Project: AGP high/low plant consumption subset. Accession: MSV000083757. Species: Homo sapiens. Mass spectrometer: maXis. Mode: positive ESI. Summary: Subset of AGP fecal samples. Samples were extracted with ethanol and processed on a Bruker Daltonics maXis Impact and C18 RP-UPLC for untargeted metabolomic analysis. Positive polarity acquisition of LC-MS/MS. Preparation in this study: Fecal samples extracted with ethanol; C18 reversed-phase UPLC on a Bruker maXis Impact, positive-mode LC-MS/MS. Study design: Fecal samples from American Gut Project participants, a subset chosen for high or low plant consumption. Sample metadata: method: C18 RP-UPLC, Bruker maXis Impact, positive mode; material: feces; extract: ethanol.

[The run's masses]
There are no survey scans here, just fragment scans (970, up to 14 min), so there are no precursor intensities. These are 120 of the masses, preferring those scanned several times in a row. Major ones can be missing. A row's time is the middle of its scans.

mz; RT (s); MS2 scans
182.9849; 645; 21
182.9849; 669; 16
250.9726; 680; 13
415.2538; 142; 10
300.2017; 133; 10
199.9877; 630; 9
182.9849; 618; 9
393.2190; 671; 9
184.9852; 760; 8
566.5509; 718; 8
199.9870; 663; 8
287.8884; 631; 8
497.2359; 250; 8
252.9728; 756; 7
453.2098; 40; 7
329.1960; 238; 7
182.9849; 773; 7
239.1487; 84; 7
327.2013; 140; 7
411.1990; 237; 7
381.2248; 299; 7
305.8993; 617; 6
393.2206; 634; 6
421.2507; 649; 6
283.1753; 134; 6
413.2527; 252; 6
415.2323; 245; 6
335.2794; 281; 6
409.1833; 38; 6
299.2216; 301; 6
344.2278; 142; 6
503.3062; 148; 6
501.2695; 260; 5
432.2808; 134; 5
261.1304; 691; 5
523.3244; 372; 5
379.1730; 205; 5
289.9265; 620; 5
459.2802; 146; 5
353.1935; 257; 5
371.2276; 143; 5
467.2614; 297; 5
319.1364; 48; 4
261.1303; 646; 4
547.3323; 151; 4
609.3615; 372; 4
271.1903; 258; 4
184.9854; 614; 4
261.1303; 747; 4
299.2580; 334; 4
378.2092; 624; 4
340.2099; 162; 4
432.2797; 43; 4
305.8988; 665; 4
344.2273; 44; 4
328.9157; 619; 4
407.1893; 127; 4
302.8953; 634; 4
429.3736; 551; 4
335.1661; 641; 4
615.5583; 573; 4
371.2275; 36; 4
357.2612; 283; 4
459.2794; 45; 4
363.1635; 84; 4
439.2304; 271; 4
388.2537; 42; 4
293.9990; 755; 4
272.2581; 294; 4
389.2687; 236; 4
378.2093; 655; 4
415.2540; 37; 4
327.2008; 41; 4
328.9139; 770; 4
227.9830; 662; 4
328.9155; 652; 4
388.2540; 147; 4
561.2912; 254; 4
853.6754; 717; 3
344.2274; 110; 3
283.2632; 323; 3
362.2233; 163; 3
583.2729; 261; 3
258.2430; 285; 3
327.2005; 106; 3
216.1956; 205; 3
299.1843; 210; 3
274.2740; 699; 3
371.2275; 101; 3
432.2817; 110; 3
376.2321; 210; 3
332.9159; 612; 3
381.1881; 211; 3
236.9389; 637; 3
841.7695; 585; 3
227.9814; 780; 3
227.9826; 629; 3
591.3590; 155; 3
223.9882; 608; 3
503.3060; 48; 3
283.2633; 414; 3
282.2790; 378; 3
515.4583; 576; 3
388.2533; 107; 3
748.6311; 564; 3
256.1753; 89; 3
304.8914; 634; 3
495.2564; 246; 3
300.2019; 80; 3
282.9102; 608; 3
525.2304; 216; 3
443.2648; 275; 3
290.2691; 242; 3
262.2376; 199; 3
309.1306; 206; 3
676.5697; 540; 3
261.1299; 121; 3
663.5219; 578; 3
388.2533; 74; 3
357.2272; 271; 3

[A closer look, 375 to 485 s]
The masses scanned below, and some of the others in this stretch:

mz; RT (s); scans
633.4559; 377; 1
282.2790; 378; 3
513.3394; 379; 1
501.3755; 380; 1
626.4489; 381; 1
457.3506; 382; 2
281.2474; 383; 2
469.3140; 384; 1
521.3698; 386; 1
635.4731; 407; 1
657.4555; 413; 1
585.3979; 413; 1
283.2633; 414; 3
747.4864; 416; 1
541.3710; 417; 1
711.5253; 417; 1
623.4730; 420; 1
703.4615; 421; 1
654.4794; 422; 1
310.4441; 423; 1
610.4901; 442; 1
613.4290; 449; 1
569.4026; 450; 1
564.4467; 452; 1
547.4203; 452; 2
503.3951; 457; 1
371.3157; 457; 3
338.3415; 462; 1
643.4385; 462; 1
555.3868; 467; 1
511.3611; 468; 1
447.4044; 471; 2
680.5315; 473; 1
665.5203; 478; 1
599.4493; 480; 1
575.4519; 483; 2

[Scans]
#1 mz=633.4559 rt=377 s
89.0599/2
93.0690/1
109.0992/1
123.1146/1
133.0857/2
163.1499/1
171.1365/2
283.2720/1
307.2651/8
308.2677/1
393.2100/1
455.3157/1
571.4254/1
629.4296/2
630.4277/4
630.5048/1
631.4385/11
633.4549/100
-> Ion formula probably C34H65O10+.

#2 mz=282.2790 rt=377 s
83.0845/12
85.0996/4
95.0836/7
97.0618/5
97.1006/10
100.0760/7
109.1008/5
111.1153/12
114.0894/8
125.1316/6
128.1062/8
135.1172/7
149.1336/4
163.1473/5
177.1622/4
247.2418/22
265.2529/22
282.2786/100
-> Composition C18H36NO+; not identified further.
Peak assignments: 282.2786 = C18H36NO+ (precursor); 247.2418 = C18H31+ (loss of H2O + NH3); 128.1062 = C7H14NO+; 125.1316 = C9H17+; 111.1153 = C8H15+; 109.1008 = C8H13+; 100.0760 = C5H10NO+; 97.1006 = C7H13+; 83.0845 = C6H11+

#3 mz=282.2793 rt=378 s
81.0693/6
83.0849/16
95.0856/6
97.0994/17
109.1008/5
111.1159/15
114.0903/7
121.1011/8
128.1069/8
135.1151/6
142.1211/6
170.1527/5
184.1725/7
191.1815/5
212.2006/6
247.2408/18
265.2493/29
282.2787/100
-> Composition C18H36NO+; not identified further. Class: Fatty Acyls.
Peak assignments: 282.2787 = C18H36NO+ (precursor); 247.2408 = C18H31+ (loss of H2O + NH3); 212.2006 = C13H26NO+ (loss of C5H10); 170.1527 = C10H20NO+; 142.1211 = C8H16NO+; 128.1069 = C7H14NO+; 121.1011 = C9H13+; 114.0903 = C6H12NO+; 111.1159 = C8H15+; 109.1008 = C8H13+; 95.0856 = C7H11+; 83.0849 = C6H11+; 81.0693 = C6H9+

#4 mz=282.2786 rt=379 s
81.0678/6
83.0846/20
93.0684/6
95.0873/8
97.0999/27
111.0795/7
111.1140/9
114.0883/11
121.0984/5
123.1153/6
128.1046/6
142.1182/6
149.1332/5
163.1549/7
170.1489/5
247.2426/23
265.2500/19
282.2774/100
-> Composition C18H36NO+; not identified further. This scan alone may not settle the call.

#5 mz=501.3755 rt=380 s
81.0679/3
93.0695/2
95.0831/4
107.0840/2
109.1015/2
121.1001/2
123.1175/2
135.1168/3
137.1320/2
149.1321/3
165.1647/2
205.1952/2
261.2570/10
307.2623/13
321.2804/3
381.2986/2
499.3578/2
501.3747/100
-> Fragments with one fitting formula: 149.1321 C11H17+, 137.1320 C10H17+, 135.1168 C10H15+, 121.1001 C9H13+, 93.0695 C7H9+. Formula: undetermined. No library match.

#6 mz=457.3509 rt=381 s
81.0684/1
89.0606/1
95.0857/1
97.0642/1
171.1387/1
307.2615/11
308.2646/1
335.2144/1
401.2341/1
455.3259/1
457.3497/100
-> Fragments with one fitting formula: 95.0857 C7H11+. Tentative formulas, best first: C26H49O6+, score 0.18. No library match.

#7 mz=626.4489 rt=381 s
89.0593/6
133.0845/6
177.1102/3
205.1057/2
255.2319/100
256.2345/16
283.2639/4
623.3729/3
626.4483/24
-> Ion formula probably C31H64NO11+.
Peak assignments: 626.4483 = C31H64NO11+ (precursor); 255.2319 = C16H31O2+; 133.0845 = C6H13O3+; 89.0593 = C4H9O2+
Ranked candidates for C31H60O11 [M+NH4]+: 0.09 CCCCCCCCCCCCCC(=O)OCCOCCOCCOCCOCCOCCOCCOCCC(=O)O (in silico); 0.03 CCCCCCCCCCCCCC(=O)OCCOCCOCCOCCOCCOCCOCCOCC(=O)OC (in silico); 0.88 something else

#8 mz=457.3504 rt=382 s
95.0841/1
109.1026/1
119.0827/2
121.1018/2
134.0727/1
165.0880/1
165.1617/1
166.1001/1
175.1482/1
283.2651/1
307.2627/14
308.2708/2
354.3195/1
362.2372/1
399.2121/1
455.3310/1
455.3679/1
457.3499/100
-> Formula: undetermined. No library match.

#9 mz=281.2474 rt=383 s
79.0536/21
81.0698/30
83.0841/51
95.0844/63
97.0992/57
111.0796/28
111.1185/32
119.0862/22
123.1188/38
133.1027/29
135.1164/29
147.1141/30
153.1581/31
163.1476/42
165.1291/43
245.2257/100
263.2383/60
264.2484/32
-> Composition C18H33O2+; not identified further.

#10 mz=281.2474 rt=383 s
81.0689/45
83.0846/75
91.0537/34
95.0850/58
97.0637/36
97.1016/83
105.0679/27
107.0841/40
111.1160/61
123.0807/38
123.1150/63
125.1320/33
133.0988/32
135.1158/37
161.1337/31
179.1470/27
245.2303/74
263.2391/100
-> Composition C18H33O2+; not identified further. This scan alone may not settle the call.

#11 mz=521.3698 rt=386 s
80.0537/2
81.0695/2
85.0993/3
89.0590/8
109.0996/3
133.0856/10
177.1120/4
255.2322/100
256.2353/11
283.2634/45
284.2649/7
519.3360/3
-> Fragments with one fitting formula: 133.0856 C6H13O3+, 89.0590 C4H9O2+. Formula: undetermined. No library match.

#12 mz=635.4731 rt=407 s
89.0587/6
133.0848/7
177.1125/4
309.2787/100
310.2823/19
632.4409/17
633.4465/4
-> Tentatively CCCCCCCCC=CCCCCCCCC(=O)OCCOCCOCCOCCOCCOCCOCCOCCO or a related isomer (C34H66O10, [M+H]+). Class: Fatty Acyls.
Peak assignments: 309.2787 = C20H37O2+
Ranked candidates for C34H66O10 [M+H]+: 0.38 CCCCCCCCC=CCCCCCCCC(=O)OCCOCCOCCOCCOCCOCCOCCOCCO; 0.62 something else

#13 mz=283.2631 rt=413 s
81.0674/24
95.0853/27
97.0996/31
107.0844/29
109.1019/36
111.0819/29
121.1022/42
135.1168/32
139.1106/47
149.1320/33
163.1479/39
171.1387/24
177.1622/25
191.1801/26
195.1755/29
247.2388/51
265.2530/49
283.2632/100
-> Composition C18H35O2+; not identified further.

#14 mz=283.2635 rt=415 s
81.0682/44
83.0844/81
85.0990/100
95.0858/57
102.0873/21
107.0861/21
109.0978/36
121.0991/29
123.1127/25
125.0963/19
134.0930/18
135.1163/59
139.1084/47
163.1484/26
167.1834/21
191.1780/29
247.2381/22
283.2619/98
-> Composition C18H35O2+; not identified further. Some main peaks are unassigned, so the spectrum may be mixed.

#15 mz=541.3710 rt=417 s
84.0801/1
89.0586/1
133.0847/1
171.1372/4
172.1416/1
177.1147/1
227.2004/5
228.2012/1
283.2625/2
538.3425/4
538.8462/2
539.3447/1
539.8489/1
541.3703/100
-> Fragments with one fitting formula: 171.1372 C10H19O2+, 89.0586 C4H9O2+, 84.0801 C5H10N+. Often a marker: 89.0586 (polyethylene glycol unit); isomers are possible. Formula: undetermined. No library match.

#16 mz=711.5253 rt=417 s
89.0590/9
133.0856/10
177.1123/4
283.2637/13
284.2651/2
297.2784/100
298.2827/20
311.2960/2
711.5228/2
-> Fragments with one fitting formula: 133.0856 C6H13O3+, 89.0590 C4H9O2+. Formula: undetermined. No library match.

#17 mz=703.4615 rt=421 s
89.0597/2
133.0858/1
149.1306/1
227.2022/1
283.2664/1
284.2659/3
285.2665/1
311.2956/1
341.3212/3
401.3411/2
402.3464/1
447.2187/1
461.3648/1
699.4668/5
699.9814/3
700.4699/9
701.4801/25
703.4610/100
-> Fragments with one fitting formula: 133.0858 C6H13O3+, 89.0597 C4H9O2+. Formula: undetermined. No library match.

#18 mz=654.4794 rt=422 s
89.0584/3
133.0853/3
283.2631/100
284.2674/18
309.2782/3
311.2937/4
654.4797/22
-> Tentatively CCCCCCCCCCCCCCCC(=O)OCCOCCOCCOCCOCCOCCOCCOCC(=O)OC or a related isomer (C33H64O11, [M+NH4]+).
Peak assignments: 654.4797 = C33H68NO11+ (precursor); 311.2937 = C20H39O2+; 283.2631 = C18H35O2+

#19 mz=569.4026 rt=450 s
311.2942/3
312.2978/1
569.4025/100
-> Tentatively CCCCCCCCCCCC(=O)OCCOCCOCCOCCOCCOC(=O)CCCCCCC or a related isomer (C30H58O8, [M+Na]+). Class: Glycerolipids. Another ion of the same compound would help confirm this.
Peak assignments: 569.4025 = C30H58NaO8+ (precursor); 311.2942 = C20H39O2+

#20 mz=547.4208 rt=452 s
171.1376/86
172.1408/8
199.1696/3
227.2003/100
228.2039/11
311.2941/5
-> Comes out with scan 19, and the two masses fit one molecule, C30H58O8, as [M+Na]+ there and [M+H]+ here. Tentatively CCCCCCCCCCCC(=O)OCCOCCOCCOCCOCCOC(=O)CCCCCCC or a related isomer (C30H58O8, [M+H]+).
Peak assignments: 311.2941 = C20H39O2+; 227.2003 = C14H27O2+; 171.1376 = C10H19O2+

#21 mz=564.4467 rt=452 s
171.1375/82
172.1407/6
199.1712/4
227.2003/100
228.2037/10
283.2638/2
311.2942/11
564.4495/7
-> Comes out with scan 19, and the two masses fit one molecule, C30H58O8, as [M+Na]+ there and [M+NH4]+ here. Likely CCCCCCCCCCCC(=O)OCCOCCOCCOCCOCCOC(=O)CCCCCCC or a close isomer (C30H58O8, [M+NH4]+). Class: Glycerolipids.
Peak assignments: 564.4495 = C30H62NO8+ (precursor); 311.2942 = C20H39O2+; 227.2003 = C14H27O2+; 171.1375 = C10H19O2+

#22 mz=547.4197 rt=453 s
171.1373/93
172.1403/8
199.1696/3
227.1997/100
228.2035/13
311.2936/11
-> Appears at about the same time as scan 21, and together they fit one molecule, C30H58O8, as [M+NH4]+ there and [M+H]+ here. Tentatively CCCCCCCCCCCC(=O)OCCOCCOCCOCCOCCOC(=O)CCCCCCC or a related isomer (C30H58O8, [M+H]+). Class: Glycerolipids.
Peak assignments: 311.2936 = C20H39O2+; 227.1997 = C14H27O2+; 171.1373 = C10H19O2+

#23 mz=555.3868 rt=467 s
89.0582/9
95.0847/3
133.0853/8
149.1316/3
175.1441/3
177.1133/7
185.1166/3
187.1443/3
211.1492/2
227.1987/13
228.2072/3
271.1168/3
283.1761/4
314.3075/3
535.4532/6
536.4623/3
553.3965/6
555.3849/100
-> Fragments with one fitting formula: 149.1316 C11H17+, 133.0853 C6H13O3+, 95.0847 C7H11+. Often a marker: 133.0853 (polyethylene glycol unit); isomers are possible. Formula: undetermined. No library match.

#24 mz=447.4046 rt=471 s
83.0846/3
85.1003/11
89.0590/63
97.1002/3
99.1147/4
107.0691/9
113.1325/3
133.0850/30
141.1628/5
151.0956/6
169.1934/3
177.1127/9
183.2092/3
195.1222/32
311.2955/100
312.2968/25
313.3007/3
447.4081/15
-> Composition C26H55O5+; not identified further. Class: Organooxygen compounds.
Peak assignments: 195.1222 = C8H19O5+; 151.0956 = C6H15O4+; 141.1628 = C10H21+; 107.0691 = C4H11O3+; 85.1003 = C6H13+

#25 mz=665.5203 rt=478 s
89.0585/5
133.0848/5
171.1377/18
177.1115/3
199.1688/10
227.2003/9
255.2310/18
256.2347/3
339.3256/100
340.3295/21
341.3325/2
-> Ion formula probably C36H73O10+.
Peak assignments: 339.3256 = C22H43O2+; 255.2310 = C16H31O2+; 227.2003 = C14H27O2+; 199.1688 = C12H23O2+; 171.1377 = C10H19O2+

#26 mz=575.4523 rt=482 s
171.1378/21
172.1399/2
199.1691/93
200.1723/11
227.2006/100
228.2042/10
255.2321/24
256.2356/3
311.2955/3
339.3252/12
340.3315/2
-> Likely CCCCCCCCCCCC(=O)OCCOCCOCCOCCOCCOC(=O)CCCCCCCCC or a close isomer (C32H62O8, [M+H]+). Class: Glycerolipids.
Peak assignments: 339.3252 = C22H43O2+; 227.2006 = C14H27O2+; 199.1691 = C12H23O2+; 171.1378 = C10H19O2+

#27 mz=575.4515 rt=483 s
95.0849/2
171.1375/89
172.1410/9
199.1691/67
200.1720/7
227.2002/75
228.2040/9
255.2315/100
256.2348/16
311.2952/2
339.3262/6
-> Ion formula probably C32H63O8+.
Peak assignments: 255.2315 = C16H31O2+; 227.2002 = C14H27O2+; 199.1691 = C12H23O2+; 171.1375 = C10H19O2+
Ranked candidates for C32H62O8 [M+H]+: 0.16 CCCCCCCCCCCCCC(=O)OCCOCCOCCOCCOCCOC(=O)CCCCCCC (in silico); 0.84 something else

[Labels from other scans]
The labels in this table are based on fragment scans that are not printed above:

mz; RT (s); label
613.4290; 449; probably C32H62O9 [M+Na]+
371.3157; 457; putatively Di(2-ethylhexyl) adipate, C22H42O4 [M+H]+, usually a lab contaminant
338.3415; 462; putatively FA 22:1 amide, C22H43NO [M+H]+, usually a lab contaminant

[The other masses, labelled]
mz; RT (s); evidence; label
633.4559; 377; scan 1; tentatively C34H65O10+
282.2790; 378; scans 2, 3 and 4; C18H36NO+
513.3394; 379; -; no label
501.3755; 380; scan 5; no label
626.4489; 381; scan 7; tentatively C31H64NO11+
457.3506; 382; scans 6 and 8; no label
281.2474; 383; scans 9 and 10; probably C18H33O2+
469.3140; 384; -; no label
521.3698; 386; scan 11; no label
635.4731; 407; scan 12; tentatively CCCCCCCCC=CCCCCCCCC(=O)OCCOCCOCCOCCOCCOCCOCCOCCO or an isomer, C34H66O10 [M+H]+, usually a lab contaminant
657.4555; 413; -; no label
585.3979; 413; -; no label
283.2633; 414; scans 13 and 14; probably C18H35O2+
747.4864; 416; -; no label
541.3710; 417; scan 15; no label
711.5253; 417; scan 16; no label
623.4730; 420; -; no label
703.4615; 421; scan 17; no label
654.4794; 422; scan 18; tentatively CCCCCCCCCCCCCCCC(=O)OCCOCCOCCOCCOCCOCCOCCOCC(=O)OC or an isomer, C33H64O11 [M+NH4]+, usually a lab contaminant
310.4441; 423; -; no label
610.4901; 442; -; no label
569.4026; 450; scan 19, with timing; probably [M+Na]+ of the molecule that gives 564.4467 (likely CCCCCCCCCCCC(=O)OCCOCCOCCOCCOCCOC(=O)CCCCCCC or an isomer), usually a lab contaminant
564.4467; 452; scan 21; likely CCCCCCCCCCCC(=O)OCCOCCOCCOCCOCCOC(=O)CCCCCCC or an isomer, C30H58O8 [M+NH4]+, usually a lab contaminant
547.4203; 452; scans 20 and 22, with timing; probably [M+H]+ of the molecule that gives 564.4467 (likely CCCCCCCCCCCC(=O)OCCOCCOCCOCCOCCOC(=O)CCCCCCC or an isomer), usually a lab contaminant
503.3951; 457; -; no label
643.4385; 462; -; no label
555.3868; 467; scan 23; no label
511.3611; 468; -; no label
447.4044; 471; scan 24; C26H55O5+
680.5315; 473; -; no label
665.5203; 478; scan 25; tentatively C36H73O10+
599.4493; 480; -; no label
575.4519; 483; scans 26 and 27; likely CCCCCCCCCCCC(=O)OCCOCCOCCOCCOCCOC(=O)CCCCCCCCC or an isomer, C32H62O8 [M+H]+, usually a lab contaminant

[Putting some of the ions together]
- At 452 s, 3 masses probably come from one molecule, likely CCCCCCCCCCCC(=O)OCCOCCOCCOCCOCCOC(=O)CCCCCCC or an isomer (C30H58O8), usually a lab contaminant: 564.4467 [M+NH4]+, 547.4203 [M+H]+ and 569.4026 [M+Na]+.